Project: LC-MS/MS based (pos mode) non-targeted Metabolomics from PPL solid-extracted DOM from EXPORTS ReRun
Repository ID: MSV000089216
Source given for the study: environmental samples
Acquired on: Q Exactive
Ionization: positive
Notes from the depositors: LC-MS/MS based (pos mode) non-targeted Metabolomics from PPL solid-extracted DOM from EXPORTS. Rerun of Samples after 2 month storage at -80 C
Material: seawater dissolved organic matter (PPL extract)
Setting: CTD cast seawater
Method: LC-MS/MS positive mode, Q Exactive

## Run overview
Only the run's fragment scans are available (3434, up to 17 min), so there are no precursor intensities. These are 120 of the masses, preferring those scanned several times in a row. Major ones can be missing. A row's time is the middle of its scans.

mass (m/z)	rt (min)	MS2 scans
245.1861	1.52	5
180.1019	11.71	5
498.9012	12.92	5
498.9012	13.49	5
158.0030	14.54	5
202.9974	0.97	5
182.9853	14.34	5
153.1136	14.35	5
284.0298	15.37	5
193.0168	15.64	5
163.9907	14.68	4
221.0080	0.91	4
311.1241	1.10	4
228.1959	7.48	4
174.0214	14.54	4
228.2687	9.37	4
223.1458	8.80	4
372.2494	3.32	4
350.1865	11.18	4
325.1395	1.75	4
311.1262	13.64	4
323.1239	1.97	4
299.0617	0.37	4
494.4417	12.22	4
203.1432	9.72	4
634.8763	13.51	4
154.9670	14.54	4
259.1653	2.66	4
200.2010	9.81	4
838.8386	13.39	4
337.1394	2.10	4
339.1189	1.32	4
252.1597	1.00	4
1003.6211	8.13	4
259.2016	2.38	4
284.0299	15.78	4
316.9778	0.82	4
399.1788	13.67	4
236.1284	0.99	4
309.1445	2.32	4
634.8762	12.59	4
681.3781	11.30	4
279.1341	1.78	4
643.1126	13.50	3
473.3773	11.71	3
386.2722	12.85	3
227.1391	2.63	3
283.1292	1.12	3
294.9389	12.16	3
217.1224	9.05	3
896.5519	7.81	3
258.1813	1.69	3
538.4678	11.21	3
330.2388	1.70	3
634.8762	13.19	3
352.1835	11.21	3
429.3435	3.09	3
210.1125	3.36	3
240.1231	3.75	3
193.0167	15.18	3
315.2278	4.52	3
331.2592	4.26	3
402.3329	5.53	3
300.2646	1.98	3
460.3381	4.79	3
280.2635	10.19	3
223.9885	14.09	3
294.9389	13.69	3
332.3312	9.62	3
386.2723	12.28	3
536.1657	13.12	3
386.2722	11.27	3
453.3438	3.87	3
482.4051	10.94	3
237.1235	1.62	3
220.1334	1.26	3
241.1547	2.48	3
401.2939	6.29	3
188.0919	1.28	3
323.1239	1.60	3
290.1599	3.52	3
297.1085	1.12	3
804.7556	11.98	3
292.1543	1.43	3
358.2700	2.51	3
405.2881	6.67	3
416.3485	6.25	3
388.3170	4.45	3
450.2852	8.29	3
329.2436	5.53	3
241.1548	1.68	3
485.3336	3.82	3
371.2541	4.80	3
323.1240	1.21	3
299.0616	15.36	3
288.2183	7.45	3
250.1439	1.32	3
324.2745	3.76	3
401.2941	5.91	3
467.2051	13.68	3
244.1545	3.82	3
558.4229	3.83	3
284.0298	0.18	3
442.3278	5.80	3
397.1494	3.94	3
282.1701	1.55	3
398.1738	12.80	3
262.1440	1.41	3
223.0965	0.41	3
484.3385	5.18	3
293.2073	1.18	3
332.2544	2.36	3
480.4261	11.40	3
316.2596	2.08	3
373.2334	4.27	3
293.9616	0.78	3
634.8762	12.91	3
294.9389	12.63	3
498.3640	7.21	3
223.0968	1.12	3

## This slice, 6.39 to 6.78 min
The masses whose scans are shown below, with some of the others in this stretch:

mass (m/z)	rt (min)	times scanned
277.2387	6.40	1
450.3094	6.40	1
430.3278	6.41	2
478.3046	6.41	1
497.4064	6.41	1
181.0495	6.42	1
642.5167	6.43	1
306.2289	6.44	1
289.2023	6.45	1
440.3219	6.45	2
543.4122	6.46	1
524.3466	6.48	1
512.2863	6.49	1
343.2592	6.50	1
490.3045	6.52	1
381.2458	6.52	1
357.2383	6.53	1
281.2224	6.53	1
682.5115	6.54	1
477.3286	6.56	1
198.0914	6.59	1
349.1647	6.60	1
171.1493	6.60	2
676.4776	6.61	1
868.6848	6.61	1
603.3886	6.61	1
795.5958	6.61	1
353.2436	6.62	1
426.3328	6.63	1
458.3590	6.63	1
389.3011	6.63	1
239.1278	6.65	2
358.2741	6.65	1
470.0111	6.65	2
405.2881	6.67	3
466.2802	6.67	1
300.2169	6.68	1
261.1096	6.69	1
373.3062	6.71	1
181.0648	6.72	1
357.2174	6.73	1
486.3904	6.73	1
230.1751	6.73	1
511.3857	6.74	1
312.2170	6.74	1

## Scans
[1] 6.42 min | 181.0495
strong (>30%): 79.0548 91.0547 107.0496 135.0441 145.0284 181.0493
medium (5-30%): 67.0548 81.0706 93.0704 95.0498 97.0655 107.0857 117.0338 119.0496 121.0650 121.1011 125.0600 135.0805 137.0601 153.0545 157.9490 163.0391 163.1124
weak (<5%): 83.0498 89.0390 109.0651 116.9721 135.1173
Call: The ion is C9H9O4+.
Peak assignments:
67.0548: C5H7+
79.0548: C6H7+
81.0706: C6H9+ loss of C3O4
83.0498: C5H7O+ loss of C4H2O3
89.0390: C7H5+ loss of C2H4O4
91.0547: C7H7+ loss of C2H2O4
93.0704: C7H9+ loss of C2O4
95.0498: C6H7O+ loss of C3H2O3
97.0655: C6H9O+ loss of C3O3
107.0496: C7H7O+ loss of C2H2O3
109.0651: C7H9O+ loss of C2O3
117.0338: C8H5O+ loss of CH2O2 + H2O
119.0496: C8H7O+ loss of CH2O3
125.0600: C7H9O2+ loss of C2O2
135.0441: C8H7O2+ loss of CH2O2
137.0601: C8H9O2+ loss of CO2
145.0284: C9H5O2+ loss of 2 H2O
153.0545: C8H9O3+ loss of CO
163.0391: C9H7O3+ loss of H2O
181.0493: precursor

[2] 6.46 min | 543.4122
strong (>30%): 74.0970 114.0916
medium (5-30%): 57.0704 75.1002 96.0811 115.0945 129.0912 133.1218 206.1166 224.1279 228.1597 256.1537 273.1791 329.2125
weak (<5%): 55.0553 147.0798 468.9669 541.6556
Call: Formula candidates: C28H55N4O6+, score 0.19. Low-mass fragments fit 129.0912 C7H13O2+, 114.0916 C6H12NO+, 96.0811 C6H10N+, 74.0970 C4H12N+, 57.0704 C4H9+.

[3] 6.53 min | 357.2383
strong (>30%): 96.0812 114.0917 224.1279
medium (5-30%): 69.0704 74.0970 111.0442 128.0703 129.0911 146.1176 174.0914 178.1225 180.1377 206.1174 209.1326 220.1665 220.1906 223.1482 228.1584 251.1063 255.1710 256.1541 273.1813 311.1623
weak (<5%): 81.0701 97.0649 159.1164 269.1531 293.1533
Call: The ion is C18H33N2O5+.
Peak assignments:
69.0704: C5H9+
74.0970: C4H12N+
81.0701: C6H9+
96.0812: C6H10N+
97.0649: C6H9O+
111.0442: C6H7O2+
114.0917: C6H12NO+
128.0703: C6H10NO2+
129.0911: C7H13O2+
146.1176: C7H16NO2+
159.1164: C12H15+
174.0914: C11H12NO+
178.1225: C11H16NO+
209.1326: C16H17+
220.1906: C11H26NO3+
223.1482: C17H19+
224.1279: C12H18NO3+
255.1710: C13H23N2O3+
256.1541: C13H22NO4+
273.1813: C13H25N2O4+ loss of C5H8O

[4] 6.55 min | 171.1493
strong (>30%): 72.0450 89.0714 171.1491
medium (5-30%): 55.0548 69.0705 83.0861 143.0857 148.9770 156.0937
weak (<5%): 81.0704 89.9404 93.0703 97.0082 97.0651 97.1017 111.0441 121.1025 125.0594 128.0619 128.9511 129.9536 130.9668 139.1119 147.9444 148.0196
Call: Likely formula C9H18N2O ([M+H]+, ion C9H19N2O+).
Peak assignments:
55.0548: C4H7+
69.0705: C5H9+
72.0450: C3H6NO+ loss of C6H13N
83.0861: C6H11+ loss of C3H8N2O
89.0714: C3H9N2O+ loss of C6H10
97.0651: C6H9O+ loss of C3H10N2
171.1491: precursor
Structure candidates for C9H18N2O [M+H]+, most likely first:
3-Cyclohexyl-1,1-dimethylurea, CN(C)C(=O)NC1CCCCC1 (49%)
other (51%)

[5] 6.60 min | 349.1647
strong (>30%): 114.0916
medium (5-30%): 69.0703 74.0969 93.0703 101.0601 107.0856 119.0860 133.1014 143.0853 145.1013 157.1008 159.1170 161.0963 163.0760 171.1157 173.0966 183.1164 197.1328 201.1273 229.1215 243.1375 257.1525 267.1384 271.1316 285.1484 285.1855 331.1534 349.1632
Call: Likely formula C19H24O6 ([M+H]+, ion C19H25O6+).
Peak assignments:
69.0703: C5H9+
93.0703: C7H9+
101.0601: C5H9O2+
107.0856: C8H11+
119.0860: C9H11+
133.1014: C10H13+
143.0853: C11H11+
145.1013: C11H13+
157.1008: C12H13+
159.1170: C12H15+
161.0963: C11H13O+
163.0760: C10H11O2+
173.0966: C12H13O+
183.1164: C14H15+
197.1328: C15H17+
201.1273: C14H17O+
267.1384: C18H19O2+
285.1484: C18H21O3+ loss of CH2O2 + H2O
349.1632: precursor

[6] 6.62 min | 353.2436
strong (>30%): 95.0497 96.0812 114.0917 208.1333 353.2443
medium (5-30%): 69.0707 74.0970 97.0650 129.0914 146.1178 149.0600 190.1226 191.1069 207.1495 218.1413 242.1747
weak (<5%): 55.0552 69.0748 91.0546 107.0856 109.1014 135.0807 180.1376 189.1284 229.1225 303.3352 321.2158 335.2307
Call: The ion is C19H33N2O4+.
Peak assignments:
69.0707: C5H9+
74.0970: C4H12N+
95.0497: C6H7O+
96.0812: C6H10N+
97.0650: C6H9O+
114.0917: C6H12NO+
129.0914: C7H13O2+
146.1178: C7H16NO2+
149.0600: C9H9O2+
190.1226: C12H16NO+
191.1069: C12H15O2+
207.1495: C12H19N2O+
208.1333: C12H18NO2+
218.1413: C13H18N2O+•
353.2443: precursor

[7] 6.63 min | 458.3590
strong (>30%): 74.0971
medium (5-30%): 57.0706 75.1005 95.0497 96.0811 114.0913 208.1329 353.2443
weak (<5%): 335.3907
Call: Formula candidates: C24H48N3O5+, score 0.19. Low-mass fragments fit 114.0913 C6H12NO+, 96.0811 C6H10N+, 95.0497 C6H7O+, 74.0971 C4H12N+.

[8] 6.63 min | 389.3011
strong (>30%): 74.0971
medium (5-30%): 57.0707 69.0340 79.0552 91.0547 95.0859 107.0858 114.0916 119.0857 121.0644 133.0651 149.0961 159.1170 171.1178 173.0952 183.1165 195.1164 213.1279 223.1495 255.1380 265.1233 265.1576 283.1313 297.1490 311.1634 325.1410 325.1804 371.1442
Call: Formula candidates: C20H41N2O5+, score 0.31. Low-mass fragments fit 171.1178 C13H15+, 159.1170 C12H15+, 149.0961 C10H13O+, 119.0857 C9H11+, 114.0916 C6H12NO+, 107.0858 C8H11+, 95.0859 C7H11+, 91.0547 C7H7+, 74.0971 C4H12N+, 69.0340 C4H5O+.

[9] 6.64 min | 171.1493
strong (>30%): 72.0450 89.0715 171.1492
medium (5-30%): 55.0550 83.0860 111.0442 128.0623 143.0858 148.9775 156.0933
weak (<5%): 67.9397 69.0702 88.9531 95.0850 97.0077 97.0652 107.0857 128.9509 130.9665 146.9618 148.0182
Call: Tentatively 3-Cyclohexyl-1,1-dimethylurea, CN(C)C(=O)NC1CCCCC1 (C9H18N2O, [M+H]+).
Peak assignments:
55.0550: C4H7+
72.0450: C3H6NO+ loss of C6H13N
83.0860: C6H11+ loss of C3H8N2O
89.0715: C3H9N2O+ loss of C6H10
171.1492: precursor
Structure candidates for C9H18N2O [M+H]+, most likely first:
3-Cyclohexyl-1,1-dimethylurea, CN(C)C(=O)NC1CCCCC1 (54%)
other (46%)

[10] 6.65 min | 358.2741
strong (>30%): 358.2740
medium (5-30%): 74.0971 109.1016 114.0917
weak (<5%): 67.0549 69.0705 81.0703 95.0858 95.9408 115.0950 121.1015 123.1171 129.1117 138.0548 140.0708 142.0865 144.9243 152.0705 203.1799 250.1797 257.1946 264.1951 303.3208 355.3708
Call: Likely formula C23H35NO2 ([M+H]+, ion C23H36NO2+).
Peak assignments:
67.0549: C5H7+
69.0705: C5H9+
74.0971: C4H12N+
81.0703: C6H9+
95.0858: C7H11+
109.1016: C8H13+
114.0917: C6H12NO+
121.1015: C9H13+
123.1171: C9H15+
138.0548: C7H8NO2+
140.0708: C7H10NO2+
142.0865: C7H12NO2+
152.0705: C8H10NO2+
203.1799: C15H23+
358.2740: precursor

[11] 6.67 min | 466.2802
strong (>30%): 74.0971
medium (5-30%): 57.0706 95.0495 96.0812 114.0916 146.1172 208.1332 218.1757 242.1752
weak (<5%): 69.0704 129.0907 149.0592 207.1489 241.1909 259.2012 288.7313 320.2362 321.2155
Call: Formula candidates: C25H40NO7+, score 0.68. If C25H40NO7+: assigned product ions: 242.1752 C13H24NO3+, 218.1757 C11H24NO3+, 208.1332 C12H18NO2+, 129.0907 C7H13O2+, 95.0495 C6H7O+, 57.0706 C4H9+.

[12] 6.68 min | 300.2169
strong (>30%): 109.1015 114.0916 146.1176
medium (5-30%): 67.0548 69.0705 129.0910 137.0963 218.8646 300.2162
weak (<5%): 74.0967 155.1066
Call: The ion is C16H30NO4+.
Peak assignments:
67.0548: C5H7+
69.0705: C5H9+
109.1015: C8H13+
114.0916: C6H12NO+
129.0910: C7H13O2+
137.0963: C9H13O+
146.1176: C7H16NO2+
300.2162: precursor

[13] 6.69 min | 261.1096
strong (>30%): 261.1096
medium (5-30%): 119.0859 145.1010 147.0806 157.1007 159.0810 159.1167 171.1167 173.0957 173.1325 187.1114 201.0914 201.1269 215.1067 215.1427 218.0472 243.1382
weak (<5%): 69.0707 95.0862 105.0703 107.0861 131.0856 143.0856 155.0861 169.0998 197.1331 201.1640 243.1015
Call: Best ion formula, uncertain: C13H18NaO4+.
Peak assignments:
69.0707: C5H9+
95.0862: C7H11+
105.0703: C8H9+
107.0861: C8H11+
119.0859: C9H11+
131.0856: C10H11+
143.0856: C11H11+
145.1010: C11H13+
147.0806: C10H11O+
155.0861: C12H11+
157.1007: C12H13+
159.0810: C11H11O+
159.1167: C12H15+
173.0957: C12H13O+
187.1114: C13H15O+
201.0914: C13H13O2+
261.1096: precursor

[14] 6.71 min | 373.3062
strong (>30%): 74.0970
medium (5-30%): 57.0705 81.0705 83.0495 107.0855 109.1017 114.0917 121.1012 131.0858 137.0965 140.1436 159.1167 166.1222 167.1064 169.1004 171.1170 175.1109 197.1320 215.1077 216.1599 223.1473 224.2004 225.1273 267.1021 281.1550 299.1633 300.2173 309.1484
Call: Formula candidates: C20H41N2O4+, score 0.43. Low-mass fragments fit 171.1170 C13H15+, 140.1436 C9H18N+, 137.0965 C9H13O+, 131.0858 C10H11+, 121.1012 C9H13+, 114.0917 C6H12NO+, 109.1017 C8H13+, 107.0855 C8H11+, 83.0495 C5H7O+, 81.0705 C6H9+, 74.0970 C4H12N+.

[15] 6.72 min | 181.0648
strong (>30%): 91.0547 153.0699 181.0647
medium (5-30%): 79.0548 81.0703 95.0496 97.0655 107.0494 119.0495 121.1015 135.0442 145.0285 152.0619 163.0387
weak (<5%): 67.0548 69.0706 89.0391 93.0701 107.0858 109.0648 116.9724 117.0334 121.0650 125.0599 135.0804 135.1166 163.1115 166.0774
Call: The ion is C13H9O+.

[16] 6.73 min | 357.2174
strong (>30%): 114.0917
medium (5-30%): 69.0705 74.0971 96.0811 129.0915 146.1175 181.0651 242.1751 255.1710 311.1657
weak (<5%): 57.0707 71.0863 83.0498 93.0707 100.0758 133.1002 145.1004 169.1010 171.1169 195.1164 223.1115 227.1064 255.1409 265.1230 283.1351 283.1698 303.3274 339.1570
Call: Best ion formula, uncertain: C21H29N2O3+.
Peak assignments:
69.0705: C5H9+
71.0863: C5H11+
74.0971: C4H12N+
96.0811: C6H10N+
100.0758: C5H10NO+
114.0917: C6H12NO+
129.0915: C7H13O2+
146.1175: C7H16NO2+
181.0651: C13H9O+
195.1164: C15H15+
242.1751: C13H24NO3+
255.1710: C13H23N2O3+
311.1657: C20H23O3+ loss of CH6N2

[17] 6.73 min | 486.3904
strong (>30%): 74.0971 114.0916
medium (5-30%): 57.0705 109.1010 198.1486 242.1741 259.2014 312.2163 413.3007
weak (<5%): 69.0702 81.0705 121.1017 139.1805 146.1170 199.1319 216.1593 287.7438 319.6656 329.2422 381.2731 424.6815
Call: Formula candidates: C26H52N3O5+, score 0.32. Low-mass fragments fit 114.0916 C6H12NO+, 109.1010 C8H13+, 74.0971 C4H12N+, 57.0705 C4H9+.

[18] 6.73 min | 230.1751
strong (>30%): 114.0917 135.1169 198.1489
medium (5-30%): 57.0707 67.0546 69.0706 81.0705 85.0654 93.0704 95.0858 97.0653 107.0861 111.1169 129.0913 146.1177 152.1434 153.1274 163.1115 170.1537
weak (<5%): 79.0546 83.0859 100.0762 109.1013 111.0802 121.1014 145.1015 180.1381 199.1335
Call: Likely formula C12H23NO3 ([M+H]+, ion C12H24NO3+).
Peak assignments:
57.0707: C4H9+
67.0546: C5H7+
69.0706: C5H9+
79.0546: C6H7+
81.0705: C6H9+
85.0654: C5H9O+
93.0704: C7H9+
95.0858: C7H11+
97.0653: C6H9O+
107.0861: C8H11+
111.1169: C8H15+
114.0917: C6H12NO+
129.0913: C7H13O2+
135.1169: C10H15+
146.1177: C7H16NO2+ loss of C5H8O
152.1434: C10H18N+ loss of C2H6O3
153.1274: C10H17O+ loss of C2H7NO2
163.1115: C11H15O+
170.1537: C10H20NO+ loss of C2H4O2
198.1489: C11H20NO2+ loss of CH4O

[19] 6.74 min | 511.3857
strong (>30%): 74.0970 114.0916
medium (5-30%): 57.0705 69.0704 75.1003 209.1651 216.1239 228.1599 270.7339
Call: Formula candidates: C27H51N4O5+, score 0.64. If right, neutral C27H50N4O5, [M+H]+. If C27H51N4O5+: fragment formulas: 228.1599 C12H22NO3+, 216.1239 C10H18NO4+, 209.1651 C12H21N2O+, 114.0916 C6H12NO+, 74.0970 C4H12N+, 69.0704 C5H9+, 57.0705 C4H9+.

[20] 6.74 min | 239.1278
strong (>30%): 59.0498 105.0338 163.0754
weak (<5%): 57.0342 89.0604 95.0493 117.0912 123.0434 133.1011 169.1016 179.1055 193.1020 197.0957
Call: Likely formula C13H18O4 ([M+H]+, ion C13H19O4+).
Peak assignments:
59.0498: C3H7O+
105.0338: C7H5O+
163.0754: C10H11O2+ loss of C3H8O2
Structure candidates for C13H18O4 [M+H]+, most likely first:
2-[2-(2-methoxyethoxy)ethoxy]-1-phenylethanone, COCCOCCOCC(=O)c1ccccc1 (14%)
1-(2-hydroxypropoxy)propan-2-yl benzoate, CC(O)COCC(C)OC(=O)c1ccccc1 (9%)
other (77%)

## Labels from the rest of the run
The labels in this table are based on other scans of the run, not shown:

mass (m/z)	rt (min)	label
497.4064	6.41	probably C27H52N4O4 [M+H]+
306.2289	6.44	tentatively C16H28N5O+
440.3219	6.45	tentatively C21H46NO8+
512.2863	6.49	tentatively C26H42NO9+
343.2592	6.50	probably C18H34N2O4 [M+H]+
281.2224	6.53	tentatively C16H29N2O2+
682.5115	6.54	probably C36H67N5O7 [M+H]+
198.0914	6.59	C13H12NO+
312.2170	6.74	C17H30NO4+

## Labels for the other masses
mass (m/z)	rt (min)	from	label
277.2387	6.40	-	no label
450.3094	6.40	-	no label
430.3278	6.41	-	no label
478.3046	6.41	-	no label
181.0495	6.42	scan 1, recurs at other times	C9H9O4+ (perhaps background, or a peak's tail)
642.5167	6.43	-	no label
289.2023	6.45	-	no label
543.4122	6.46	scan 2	no label
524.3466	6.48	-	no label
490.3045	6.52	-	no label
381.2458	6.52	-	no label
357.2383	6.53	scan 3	C18H33N2O5+
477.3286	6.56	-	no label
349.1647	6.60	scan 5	probably C19H24O6 [M+H]+
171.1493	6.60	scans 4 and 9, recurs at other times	tentatively 3-Cyclohexyl-1,1-dimethylurea, C9H18N2O [M+H]+ (perhaps background, or a peak's tail)
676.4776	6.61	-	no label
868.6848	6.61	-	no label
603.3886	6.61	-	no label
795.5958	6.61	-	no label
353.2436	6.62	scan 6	C19H33N2O4+
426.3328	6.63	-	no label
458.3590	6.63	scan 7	no label
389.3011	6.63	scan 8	no label
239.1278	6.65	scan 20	probably C13H18O4 [M+H]+
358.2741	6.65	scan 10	probably C23H35NO2 [M+H]+
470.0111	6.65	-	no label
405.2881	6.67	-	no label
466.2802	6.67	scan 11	no label
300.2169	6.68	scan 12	C16H30NO4+
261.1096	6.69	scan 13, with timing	probably [M+Na]+ of the molecule that gives 239.1278 (C13H18O4)
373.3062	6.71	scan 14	no label
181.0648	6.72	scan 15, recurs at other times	probably C13H9O+ (perhaps background, or a peak's tail)
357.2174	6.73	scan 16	tentatively C21H29N2O3+
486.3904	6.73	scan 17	no label
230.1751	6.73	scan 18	probably C12H23NO3 [M+H]+
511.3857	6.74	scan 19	no label

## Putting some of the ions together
- At 6.65 min, 2 masses probably come from one molecule, C13H18O4: 239.1278 [M+H]+ and 261.1096 [M+Na]+.